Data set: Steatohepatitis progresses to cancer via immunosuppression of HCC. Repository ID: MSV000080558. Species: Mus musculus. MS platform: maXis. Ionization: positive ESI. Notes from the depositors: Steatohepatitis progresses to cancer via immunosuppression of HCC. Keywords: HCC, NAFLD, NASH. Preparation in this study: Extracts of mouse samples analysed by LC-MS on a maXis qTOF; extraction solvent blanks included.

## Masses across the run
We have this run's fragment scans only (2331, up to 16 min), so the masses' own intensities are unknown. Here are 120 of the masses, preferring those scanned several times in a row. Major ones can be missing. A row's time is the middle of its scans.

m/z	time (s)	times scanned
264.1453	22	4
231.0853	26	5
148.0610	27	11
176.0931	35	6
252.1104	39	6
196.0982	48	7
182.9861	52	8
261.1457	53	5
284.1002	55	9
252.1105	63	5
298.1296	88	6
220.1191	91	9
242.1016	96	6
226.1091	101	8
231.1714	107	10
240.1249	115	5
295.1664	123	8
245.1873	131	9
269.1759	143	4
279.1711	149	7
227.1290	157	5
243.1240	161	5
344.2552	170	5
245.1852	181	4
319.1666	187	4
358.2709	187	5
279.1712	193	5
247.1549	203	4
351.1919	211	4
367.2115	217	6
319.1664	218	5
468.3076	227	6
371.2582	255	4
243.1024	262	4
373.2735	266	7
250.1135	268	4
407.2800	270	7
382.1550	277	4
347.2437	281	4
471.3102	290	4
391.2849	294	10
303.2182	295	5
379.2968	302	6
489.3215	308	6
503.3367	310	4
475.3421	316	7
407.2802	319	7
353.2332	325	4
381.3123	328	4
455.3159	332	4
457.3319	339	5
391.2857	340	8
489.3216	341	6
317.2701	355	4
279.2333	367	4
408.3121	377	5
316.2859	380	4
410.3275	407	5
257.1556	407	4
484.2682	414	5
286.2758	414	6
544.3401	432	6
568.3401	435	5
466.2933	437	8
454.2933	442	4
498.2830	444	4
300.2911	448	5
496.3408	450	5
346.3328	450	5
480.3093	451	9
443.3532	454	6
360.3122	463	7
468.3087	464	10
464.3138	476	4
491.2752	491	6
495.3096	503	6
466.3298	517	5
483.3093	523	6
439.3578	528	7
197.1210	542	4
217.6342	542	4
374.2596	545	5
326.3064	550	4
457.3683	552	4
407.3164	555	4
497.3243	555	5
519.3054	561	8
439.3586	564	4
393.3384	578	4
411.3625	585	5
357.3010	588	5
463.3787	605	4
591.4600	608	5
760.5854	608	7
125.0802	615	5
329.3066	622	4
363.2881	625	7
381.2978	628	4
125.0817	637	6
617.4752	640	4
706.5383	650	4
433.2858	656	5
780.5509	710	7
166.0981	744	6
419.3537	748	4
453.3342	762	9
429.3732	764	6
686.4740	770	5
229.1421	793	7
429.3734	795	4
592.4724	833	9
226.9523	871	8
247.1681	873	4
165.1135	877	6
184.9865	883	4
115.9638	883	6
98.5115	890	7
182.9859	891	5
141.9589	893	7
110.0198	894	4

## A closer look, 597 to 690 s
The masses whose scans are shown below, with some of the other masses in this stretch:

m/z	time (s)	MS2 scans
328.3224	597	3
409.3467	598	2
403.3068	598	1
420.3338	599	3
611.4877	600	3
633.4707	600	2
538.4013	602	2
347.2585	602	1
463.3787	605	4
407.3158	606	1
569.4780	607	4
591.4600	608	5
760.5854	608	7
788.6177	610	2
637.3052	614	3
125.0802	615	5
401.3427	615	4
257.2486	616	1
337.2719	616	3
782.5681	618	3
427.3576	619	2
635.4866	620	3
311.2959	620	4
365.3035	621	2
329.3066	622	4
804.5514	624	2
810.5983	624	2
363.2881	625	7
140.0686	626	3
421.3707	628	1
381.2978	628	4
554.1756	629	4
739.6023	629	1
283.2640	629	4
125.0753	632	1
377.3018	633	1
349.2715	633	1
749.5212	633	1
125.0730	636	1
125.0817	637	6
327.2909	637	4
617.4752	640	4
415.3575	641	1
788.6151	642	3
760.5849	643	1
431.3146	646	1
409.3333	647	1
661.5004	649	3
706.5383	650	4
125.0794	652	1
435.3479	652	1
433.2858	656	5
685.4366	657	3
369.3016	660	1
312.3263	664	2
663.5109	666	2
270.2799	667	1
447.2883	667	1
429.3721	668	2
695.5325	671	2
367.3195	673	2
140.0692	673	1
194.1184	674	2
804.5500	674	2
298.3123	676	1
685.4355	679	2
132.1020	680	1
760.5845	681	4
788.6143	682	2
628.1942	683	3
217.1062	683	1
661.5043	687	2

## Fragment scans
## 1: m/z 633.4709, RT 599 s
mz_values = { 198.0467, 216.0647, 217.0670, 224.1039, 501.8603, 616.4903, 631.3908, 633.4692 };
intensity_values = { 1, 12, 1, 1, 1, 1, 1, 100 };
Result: Best ion formula, uncertain: C36H66NaO7+. Another ion of the same compound would help confirm this. Estimated probability 0.73.

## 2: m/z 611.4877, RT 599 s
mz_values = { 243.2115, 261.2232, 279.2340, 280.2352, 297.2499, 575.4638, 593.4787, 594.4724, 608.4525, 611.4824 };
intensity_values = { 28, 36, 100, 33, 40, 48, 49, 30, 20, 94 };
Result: Best ion formula, uncertain: C36H67O7+. Estimated probability 0.59.
Peaks: m/z 611.4824 precursor; m/z 593.4787 C36H65O6+ (H2O lost); m/z 575.4638 C36H63O5+ (2 H2O lost); m/z 279.2340 C18H31O2+; m/z 261.2232 C18H29O+; m/z 243.2115 C18H27+

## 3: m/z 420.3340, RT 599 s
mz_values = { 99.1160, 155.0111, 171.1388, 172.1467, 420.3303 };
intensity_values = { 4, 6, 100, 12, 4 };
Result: Likely Triethylene glycol bis(2-ethylhexanoate), CCCCC(CC)C(=O)OCCOCCOCCOC(=O)C(CC)CCCC or a close isomer (C22H42O6, [M+NH4]+). This scan alone may not settle the call. Estimated probability 0.70.
Possible structures for C22H42O6 [M+NH4]+ (probability): Triethylene glycol bis(2-ethylhexanoate), CCCCC(CC)C(=O)OCCOCCOCCOC(=O)C(CC)CCCC 0.27; something else 0.73
Peaks: m/z 420.3303 precursor; m/z 171.1388 C10H19O2+; m/z 99.1160 C7H15+

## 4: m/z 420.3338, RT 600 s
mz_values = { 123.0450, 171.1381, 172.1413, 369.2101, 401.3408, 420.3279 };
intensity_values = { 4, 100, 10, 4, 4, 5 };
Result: Best ion formula, uncertain: C22H46NO6+. Estimated probability 0.57.
Peaks: m/z 420.3279 precursor; m/z 171.1381 C10H19O2+; m/z 123.0450 C7H7O2+

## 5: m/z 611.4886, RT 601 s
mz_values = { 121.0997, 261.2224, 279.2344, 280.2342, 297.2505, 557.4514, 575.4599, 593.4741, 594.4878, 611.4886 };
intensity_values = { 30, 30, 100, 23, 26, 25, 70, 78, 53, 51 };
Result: Best ion formula, uncertain: C36H67O7+. Estimated probability 0.58.
Possible structures for C36H66O7 [M+H]+ (probability): COC(CC(CC(OC)OC)CC1CCC(C)C2C(O)C3C(C)C4(C)C(O)C(C(C)O)C(C)CC4(C)CC3(C)CC12)OC 0.10; CCCCCCCCCCCCCC(O)C1CCC(C(O)CCCCC(O)CCCCCC2CC(CC(C)=O)C(=O)O2)O1 0.06; something else 0.84
Peaks: m/z 611.4886 precursor; m/z 593.4741 C36H65O6+ (H2O lost); m/z 557.4514 C36H61O4+ (3 H2O lost); m/z 279.2344 C18H31O2+; m/z 261.2224 C18H29O+; m/z 121.0997 C9H13+

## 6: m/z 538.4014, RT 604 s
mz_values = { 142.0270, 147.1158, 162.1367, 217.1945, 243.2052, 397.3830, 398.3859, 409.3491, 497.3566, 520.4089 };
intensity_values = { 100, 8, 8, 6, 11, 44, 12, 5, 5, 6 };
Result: Tentatively CCC(CCC(C)C1CCC2C3CC=C4CC(OP(=O)(O)OCCN)CCC4(C)C3CCC12C)C(C)C or a related isomer (C31H56NO4P, [M+H]+). Estimated probability 0.58. Class: Steroids and steroid derivatives.
Possible structures for C31H56NO4P [M+H]+ (probability): CCC(CCC(C)C1CCC2C3CC=C4CC(OP(=O)(O)OCCN)CCC4(C)C3CCC12C)C(C)C 0.22; something else 0.78
Peaks: m/z 397.3830 C29H49+; m/z 217.1945 C16H25+; m/z 147.1158 C11H15+; m/z 142.0270 C2H9NO4P+

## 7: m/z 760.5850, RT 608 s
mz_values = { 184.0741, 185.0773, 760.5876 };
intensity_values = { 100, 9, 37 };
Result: [M+H]+ of PC 34:1, C42H82NO8P (rule-based lipid annotation). Only the total of carbons and double bonds is known.

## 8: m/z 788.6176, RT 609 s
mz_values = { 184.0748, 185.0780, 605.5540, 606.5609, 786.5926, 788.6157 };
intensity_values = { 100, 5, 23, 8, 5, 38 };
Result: PC 36:1, C44H86NO8P, [M+H]+; phosphatidylcholine by its class-specific fragments.
Peaks: m/z 788.6157 precursor; m/z 605.5540 C39H73O4+

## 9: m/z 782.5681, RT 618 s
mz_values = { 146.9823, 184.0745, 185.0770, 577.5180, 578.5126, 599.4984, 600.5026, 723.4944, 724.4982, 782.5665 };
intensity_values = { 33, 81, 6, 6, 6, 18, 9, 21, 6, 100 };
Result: Composition C42H82NNaO8P+; not identified further. Estimated probability 0.97. Class: Glycerophospholipids.
Peaks: m/z 782.5665 precursor; m/z 723.4944 C39H73NaO8P+ (C3H9N lost); m/z 146.9823 C2H5NaO4P+

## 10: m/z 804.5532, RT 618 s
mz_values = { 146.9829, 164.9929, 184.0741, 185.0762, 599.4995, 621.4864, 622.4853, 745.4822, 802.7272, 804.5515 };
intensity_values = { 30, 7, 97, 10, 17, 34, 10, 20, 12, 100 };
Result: Composition C44H80NNaO8P+; not identified further. Estimated probability 0.98. Class: Glycerophospholipids.
Peaks: m/z 804.5515 precursor; m/z 745.4822 C41H71NaO8P+ (C3H9N lost); m/z 164.9929 C2H7NaO5P+

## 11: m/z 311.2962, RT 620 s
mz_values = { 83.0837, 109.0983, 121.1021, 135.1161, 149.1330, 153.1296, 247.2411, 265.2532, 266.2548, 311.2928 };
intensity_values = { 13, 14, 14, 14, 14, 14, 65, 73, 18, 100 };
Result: C20H39O2+; most likely C20H38O2 as [M+H]+. No structure assigned. Estimated probability 0.93. Class: Fatty Acyls.
Peaks: m/z 311.2928 precursor; m/z 265.2532 C18H33O+ (C2H6O lost); m/z 247.2411 C18H31+; m/z 149.1330 C11H17+; m/z 135.1161 C10H15+; m/z 121.1021 C9H13+

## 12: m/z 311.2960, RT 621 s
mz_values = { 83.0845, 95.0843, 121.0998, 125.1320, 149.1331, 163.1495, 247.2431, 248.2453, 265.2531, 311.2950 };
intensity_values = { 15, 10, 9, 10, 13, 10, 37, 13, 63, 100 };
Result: C20H39O2+; most likely C20H38O2 as [M+H]+. No structure assigned. Estimated probability 0.95. Class: Fatty Acyls.
Peaks: m/z 311.2950 precursor; m/z 265.2531 C18H33O+ (C2H6O lost); m/z 247.2431 C18H31+; m/z 163.1495 C12H19+; m/z 149.1331 C11H17+; m/z 125.1320 C9H17+; m/z 121.0998 C9H13+; m/z 95.0843 C7H11+; m/z 83.0845 C6H11+

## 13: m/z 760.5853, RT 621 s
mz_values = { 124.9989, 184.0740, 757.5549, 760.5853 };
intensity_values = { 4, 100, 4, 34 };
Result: phosphatidylcholine; PC 34:1; C42H82NO8P; [M+H]+.
Peaks: m/z 760.5853 precursor; m/z 124.9989 C2H6O4P+

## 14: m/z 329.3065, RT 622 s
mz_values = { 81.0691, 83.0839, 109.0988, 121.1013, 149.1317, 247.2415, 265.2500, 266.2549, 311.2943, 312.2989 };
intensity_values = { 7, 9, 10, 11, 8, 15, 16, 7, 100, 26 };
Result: C20H41O3+; most likely C20H40O3 as [M+H]+. No structure assigned. Estimated probability 0.95. Class: Fatty Acyls.
Possible structures for C20H40O3 [M+H]+ (probability): ethyl 12-hydroxyoctadecanoate, CCCCCCC(O)CCCCCCCCCCC(=O)OCC 0.09; ethyl 10-hydroxyoctadecanoate, CCCCCCCCC(O)CCCCCCCCC(=O)OCC 0.07; ethyl 9-hydroxyoctadecanoate, CCCCCCCCCC(O)CCCCCCCC(=O)OCC 0.06; something else 0.78
Peaks: m/z 311.2943 C20H39O2+ (H2O lost); m/z 247.2415 C18H31+; m/z 149.1317 C11H17+; m/z 121.1013 C9H13+; m/z 81.0691 C6H9+

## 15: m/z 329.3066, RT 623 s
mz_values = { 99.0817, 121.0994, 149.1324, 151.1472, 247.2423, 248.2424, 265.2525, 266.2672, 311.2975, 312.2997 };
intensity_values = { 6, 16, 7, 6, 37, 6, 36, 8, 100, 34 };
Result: C20H41O3+; most likely C20H40O3 as [M+H]+. No structure assigned. Estimated probability 0.96. Class: Fatty Acyls.
Possible structures for C20H40O3 [M+H]+ (probability): ethyl 12-hydroxyoctadecanoate, CCCCCCC(O)CCCCCCCCCCC(=O)OCC 0.09; ethyl 10-hydroxyoctadecanoate, CCCCCCCCC(O)CCCCCCCCC(=O)OCC 0.07; ethyl 9-hydroxyoctadecanoate, CCCCCCCCCC(O)CCCCCCCC(=O)OCC 0.06; something else 0.78
Peaks: m/z 311.2975 C20H39O2+ (H2O lost); m/z 265.2525 C18H33O+; m/z 247.2423 C18H31+; m/z 151.1472 C11H19+; m/z 149.1324 C11H17+; m/z 99.0817 C6H11O+

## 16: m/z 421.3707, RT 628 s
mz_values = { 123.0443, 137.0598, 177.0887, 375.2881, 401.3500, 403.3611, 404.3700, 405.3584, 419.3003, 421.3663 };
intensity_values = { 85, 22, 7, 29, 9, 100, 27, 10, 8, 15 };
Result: Composition C27H49O3+; not identified further. This scan alone may not settle the call. Estimated probability 0.95.
Possible structures for C27H48O3 [M+H]+ (probability): Cholestane-3,5,6-triol, CC(C)CCCC(C)C1CCC2C3CC(O)C4(O)CC(O)CCC4(C)C3CCC12C 0.38; something else 0.62
Peaks: m/z 421.3663 precursor; m/z 403.3611 C27H47O2+ (H2O lost); m/z 137.0598 C8H9O2+; m/z 123.0443 C7H7O2+

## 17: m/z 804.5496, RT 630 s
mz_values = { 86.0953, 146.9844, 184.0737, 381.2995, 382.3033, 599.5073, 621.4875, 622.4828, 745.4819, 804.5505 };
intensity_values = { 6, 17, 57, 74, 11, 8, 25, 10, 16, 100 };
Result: C46H79NO8P+; most likely C46H78NO8P as [M+H]+. No structure assigned. This scan alone may not settle the call. Estimated probability 0.74.
Peaks: m/z 804.5505 precursor; m/z 745.4819 C43H70O8P+ (C3H9N lost); m/z 599.5073 C39H67O4+; m/z 381.2995 C23H41O4+; m/z 184.0737 C5H15NO4P+; m/z 146.9844 C4H4O4P+; m/z 86.0953 C5H12N+

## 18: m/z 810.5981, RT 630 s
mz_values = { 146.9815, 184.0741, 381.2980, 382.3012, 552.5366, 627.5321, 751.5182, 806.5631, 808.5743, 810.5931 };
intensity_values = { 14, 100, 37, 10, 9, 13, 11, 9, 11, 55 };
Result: C46H85NO8P+; most likely C46H84NO8P as [M+H]+. No structure assigned. Estimated probability 0.82. Class: Glycerophospholipids.
Peaks: m/z 810.5931 precursor; m/z 552.5366 C35H70NO3+; m/z 381.2980 C23H41O4+

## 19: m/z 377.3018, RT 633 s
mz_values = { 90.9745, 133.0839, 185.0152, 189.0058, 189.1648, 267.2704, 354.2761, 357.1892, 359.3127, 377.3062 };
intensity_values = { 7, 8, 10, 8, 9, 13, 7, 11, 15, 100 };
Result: Best ion formula, uncertain: C24H41O3+. This scan alone may not settle the call.

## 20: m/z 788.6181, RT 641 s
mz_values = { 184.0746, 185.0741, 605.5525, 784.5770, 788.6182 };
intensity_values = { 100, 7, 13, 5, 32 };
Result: Fragments are those of a phosphatidylcholine. Mass fits PC 36:1, C44H86NO8P, as [M+H]+.
Peaks: m/z 788.6182 precursor; m/z 605.5525 C39H73O4+

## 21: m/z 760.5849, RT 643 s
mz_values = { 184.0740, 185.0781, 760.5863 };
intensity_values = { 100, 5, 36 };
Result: phosphatidylcholine; PC 34:1; C42H82NO8P; [M+H]+. Sum composition; the individual chains are not resolved.

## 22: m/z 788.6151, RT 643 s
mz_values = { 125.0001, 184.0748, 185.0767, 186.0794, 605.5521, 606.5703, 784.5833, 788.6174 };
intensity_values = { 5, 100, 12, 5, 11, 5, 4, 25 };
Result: phosphatidylcholine; PC 36:1; C44H86NO8P; [M+H]+.
Peaks: m/z 788.6174 precursor; m/z 605.5521 C39H73O4+; m/z 125.0001 C2H6O4P+

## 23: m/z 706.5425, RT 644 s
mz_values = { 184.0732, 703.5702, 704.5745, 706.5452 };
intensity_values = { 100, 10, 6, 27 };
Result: Fragments are those of a phosphatidylcholine. Mass fits PC 30:0, C38H76NO8P, as [M+H]+.
Peaks: m/z 706.5452 precursor; m/z 184.0732 C5H15NO4P+

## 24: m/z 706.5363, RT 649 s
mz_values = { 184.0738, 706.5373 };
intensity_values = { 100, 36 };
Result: Lipid: PC 30:0 (C38H76NO8P, [M+H]+).
Peaks: m/z 706.5373 precursor; m/z 184.0738 C5H15NO4P+

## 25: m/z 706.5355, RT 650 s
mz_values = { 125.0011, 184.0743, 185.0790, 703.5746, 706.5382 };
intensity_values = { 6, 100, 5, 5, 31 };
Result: Lipid: PC 30:0 (C38H76NO8P, [M+H]+).
Peaks: m/z 706.5382 precursor; m/z 125.0011 C2H6O4P+

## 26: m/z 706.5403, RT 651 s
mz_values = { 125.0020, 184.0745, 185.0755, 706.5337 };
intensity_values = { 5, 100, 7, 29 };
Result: [M+H]+ of PC 30:0, C38H76NO8P (rule-based lipid annotation).

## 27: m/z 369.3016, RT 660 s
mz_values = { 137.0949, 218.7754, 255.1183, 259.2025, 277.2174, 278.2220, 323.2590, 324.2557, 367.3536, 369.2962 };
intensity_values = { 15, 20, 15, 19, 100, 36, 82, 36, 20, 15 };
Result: Best ion formula, uncertain: C22H41O4+. This scan alone may not settle the call. Some main peaks are unassigned, so the spectrum may be mixed.

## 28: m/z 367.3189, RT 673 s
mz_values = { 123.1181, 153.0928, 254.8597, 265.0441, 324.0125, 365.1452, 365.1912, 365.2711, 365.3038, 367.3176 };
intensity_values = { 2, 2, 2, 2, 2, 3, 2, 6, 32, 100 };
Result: Best ion formula, uncertain: C21H44NaO3+. This scan alone may not settle the call.

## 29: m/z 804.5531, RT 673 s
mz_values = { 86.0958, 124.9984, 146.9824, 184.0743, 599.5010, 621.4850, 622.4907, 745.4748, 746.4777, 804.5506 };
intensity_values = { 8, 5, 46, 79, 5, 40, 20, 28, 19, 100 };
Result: Composition C44H80NNaO8P+; not identified further. Estimated probability 0.98. Class: Glycerophospholipids.
Peaks: m/z 804.5506 precursor; m/z 746.4777 C40H70NNaO8P+ (C4H10 lost); m/z 745.4748 C41H71NaO8P+ (C3H9N lost); m/z 146.9824 C2H5NaO4P+; m/z 86.0958 C5H12N+

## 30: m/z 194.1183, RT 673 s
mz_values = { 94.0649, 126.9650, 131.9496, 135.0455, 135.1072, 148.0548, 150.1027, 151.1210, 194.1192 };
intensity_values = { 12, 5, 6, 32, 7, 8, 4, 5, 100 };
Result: Best ion formula, uncertain: C11H16NO2+. Estimated probability 0.61.
Possible structures for C11H15NO2 [M+H]+ (probability): 1,3-Benzodioxolylbutanamine, CCC(N)Cc1ccc2c(c1)OCO2 0.12; something else 0.88
Peaks: m/z 194.1192 precursor; m/z 135.0455 C8H7O2+ (C3H9N lost); m/z 94.0649 C6H8N+

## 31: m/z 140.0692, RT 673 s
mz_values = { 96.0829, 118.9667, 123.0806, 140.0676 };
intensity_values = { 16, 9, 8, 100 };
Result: Best ion formula, uncertain: C5H11NNaO2+. Another ion of the same compound would help confirm this.

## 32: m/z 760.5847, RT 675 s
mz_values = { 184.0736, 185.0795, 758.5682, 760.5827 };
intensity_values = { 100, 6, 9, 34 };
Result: PC 34:1, C42H82NO8P, [M+H]+; phosphatidylcholine by its class-specific fragments. Sum composition; the individual chains are not resolved.
Peaks: m/z 760.5827 precursor; m/z 184.0736 C5H15NO4P+

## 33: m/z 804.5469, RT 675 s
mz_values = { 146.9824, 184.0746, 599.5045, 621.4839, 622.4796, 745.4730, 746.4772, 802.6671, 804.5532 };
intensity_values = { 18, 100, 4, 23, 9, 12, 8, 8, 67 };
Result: Best ion formula, uncertain: C46H79NO8P+. This scan alone may not settle the call. Estimated probability 0.60.
Peaks: m/z 804.5532 precursor; m/z 746.4772 C42H69NO8P+ (C4H10 lost); m/z 599.5045 C39H67O4+

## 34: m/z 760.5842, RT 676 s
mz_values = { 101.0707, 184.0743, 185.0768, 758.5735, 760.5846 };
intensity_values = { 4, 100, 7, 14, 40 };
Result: [M+H]+ of PC 34:1, C42H82NO8P (rule-based lipid annotation).

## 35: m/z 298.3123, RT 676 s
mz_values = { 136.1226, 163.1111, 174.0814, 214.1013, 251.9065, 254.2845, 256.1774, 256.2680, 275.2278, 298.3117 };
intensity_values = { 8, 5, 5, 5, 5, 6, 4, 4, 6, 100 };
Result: Composition C19H40NO+; not identified further. This scan alone may not settle the call.

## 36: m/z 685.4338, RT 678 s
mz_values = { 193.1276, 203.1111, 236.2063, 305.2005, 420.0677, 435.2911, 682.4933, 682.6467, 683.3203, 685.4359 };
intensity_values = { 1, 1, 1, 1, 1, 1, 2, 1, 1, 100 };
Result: Best ion formula, uncertain: C42H63NaO4P+. Another ion of the same compound would help confirm this.

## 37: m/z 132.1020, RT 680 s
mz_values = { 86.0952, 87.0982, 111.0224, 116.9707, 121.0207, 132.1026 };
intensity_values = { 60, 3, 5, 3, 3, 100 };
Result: C6H14NO2+; most likely C6H13NO2 as [M+H]+. No structure assigned. Estimated probability 0.93. Class: Carboxylic acids and derivatives. This scan alone may not settle the call.
Possible structures for C6H13NO2 [M+H]+ (probability): Leucine, CC(C)CC(N)C(=O)O 0.39; Isoleucine, CCC(C)C(N)C(=O)O 0.11; something else 0.50
Peaks: m/z 132.1026 precursor; m/z 86.0952 C5H12N+ (CH2O2 lost)

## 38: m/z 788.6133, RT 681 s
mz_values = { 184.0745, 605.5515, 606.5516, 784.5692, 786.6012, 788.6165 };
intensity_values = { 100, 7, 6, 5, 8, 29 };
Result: [M+H]+ of PC 36:1, C44H86NO8P (rule-based lipid annotation).
Peaks: m/z 788.6165 precursor; m/z 605.5515 C39H73O4+

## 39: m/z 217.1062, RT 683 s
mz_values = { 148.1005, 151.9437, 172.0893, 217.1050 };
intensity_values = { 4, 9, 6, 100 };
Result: Reads as inorganic or metal-containing ion. This scan alone may not settle the call. Estimated probability 0.78.

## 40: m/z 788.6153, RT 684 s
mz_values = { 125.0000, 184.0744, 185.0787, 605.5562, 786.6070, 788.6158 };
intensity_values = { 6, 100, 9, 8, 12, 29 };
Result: PC 36:1, C44H86NO8P, [M+H]+; phosphatidylcholine by its class-specific fragments.
Peaks: m/z 788.6158 precursor; m/z 605.5562 C39H73O4+; m/z 125.0000 C2H6O4P+

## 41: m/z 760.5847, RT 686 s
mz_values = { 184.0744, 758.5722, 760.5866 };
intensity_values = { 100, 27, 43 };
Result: PC 34:1, C42H82NO8P, [M+H]+; phosphatidylcholine by its class-specific fragments.

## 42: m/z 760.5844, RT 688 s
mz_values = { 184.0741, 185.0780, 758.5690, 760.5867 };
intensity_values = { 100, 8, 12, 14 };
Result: Fragments are those of a phosphatidylcholine. Mass fits PC 34:1, C42H82NO8P, as [M+H]+.

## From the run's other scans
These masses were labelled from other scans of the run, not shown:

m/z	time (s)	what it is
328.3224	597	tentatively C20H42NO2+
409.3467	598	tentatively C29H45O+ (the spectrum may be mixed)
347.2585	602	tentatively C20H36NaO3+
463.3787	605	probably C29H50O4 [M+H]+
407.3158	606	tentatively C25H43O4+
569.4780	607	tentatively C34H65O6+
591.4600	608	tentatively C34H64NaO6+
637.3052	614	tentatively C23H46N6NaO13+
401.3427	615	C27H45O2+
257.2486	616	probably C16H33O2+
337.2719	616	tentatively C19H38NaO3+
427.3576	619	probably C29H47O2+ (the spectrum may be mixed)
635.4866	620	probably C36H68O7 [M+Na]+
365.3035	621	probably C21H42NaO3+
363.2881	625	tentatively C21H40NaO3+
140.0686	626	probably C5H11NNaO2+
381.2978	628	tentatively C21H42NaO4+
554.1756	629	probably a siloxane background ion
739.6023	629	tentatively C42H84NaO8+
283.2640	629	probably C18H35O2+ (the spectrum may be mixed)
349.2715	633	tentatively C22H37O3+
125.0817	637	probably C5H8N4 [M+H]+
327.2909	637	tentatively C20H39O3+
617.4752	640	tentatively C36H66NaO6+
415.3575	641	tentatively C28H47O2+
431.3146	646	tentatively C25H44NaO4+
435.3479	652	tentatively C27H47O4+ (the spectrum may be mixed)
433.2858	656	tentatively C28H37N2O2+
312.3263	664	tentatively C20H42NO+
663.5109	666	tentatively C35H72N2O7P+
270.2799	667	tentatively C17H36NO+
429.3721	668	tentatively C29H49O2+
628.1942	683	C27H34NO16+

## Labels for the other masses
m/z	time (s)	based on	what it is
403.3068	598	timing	probably [M+H]+ of the molecule that gives 420.3338 (likely Triethylene glycol bis(2-ethylhexanoate) or an isomer), usually a lab contaminant
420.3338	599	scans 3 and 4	likely Triethylene glycol bis(2-ethylhexanoate) or an isomer, C22H42O6 [M+NH4]+, usually a lab contaminant
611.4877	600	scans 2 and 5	tentatively C36H67O7+
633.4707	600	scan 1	tentatively C36H66NaO7+
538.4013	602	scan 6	tentatively CCC(CCC(C)C1CCC2C3CC=C4CC(OP(=O)(O)OCCN)CCC4(C)C3CCC12C)C(C)C or an isomer, C31H56NO4P [M+H]+
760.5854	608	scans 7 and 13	PC 34:1, C42H82NO8P [M+H]+
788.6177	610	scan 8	PC 36:1, C44H86NO8P [M+H]+
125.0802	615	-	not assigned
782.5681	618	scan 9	C42H82NNaO8P+
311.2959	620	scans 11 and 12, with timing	probably [M+H-H2O]+ of the molecule that gives 329.3066 (C20H40O3)
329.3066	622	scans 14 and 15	probably C20H40O3 [M+H]+
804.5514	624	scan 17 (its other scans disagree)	probably C46H78NO8P [M+H]+
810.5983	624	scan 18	probably C46H84NO8P [M+H]+
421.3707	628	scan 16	probably C27H49O3+
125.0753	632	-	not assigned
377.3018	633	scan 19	tentatively C24H41O3+
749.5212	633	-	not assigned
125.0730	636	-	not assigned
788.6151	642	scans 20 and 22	PC 36:1, C44H86NO8P [M+H]+
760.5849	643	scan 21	PC 34:1, C42H82NO8P [M+H]+
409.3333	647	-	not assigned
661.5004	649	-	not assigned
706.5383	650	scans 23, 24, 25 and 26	PC 30:0, C38H76NO8P [M+H]+
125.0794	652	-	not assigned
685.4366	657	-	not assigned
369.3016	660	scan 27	tentatively C22H41O4+ (the spectrum may be mixed)
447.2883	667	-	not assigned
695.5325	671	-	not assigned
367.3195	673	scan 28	tentatively C21H44NaO3+
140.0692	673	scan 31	tentatively C5H11NNaO2+
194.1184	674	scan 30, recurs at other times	tentatively C11H16NO2+ (perhaps background, or a peak's tail)
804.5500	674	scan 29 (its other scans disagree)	C44H80NNaO8P+
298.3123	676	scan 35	probably C19H40NO+
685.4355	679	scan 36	tentatively C42H63NaO4P+
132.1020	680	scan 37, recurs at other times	probably C6H13NO2 [M+H]+ (perhaps background, or a peak's tail)
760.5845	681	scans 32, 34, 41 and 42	PC 34:1, C42H82NO8P [M+H]+
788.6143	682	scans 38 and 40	PC 36:1, C44H86NO8P [M+H]+
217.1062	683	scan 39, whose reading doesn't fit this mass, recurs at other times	not assigned (perhaps background, or a peak's tail)
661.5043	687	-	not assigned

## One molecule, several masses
- At 599 s, 2 masses probably come from one molecule, likely Triethylene glycol bis(2-ethylhexanoate) or an isomer (C22H42O6), usually a lab contaminant: 420.3338 [M+NH4]+ and 403.3068 [M+H]+.
- At 622 s, 2 masses probably come from one molecule, C20H40O3: 329.3066 [M+H]+ and 311.2959 [M+H-H2O]+.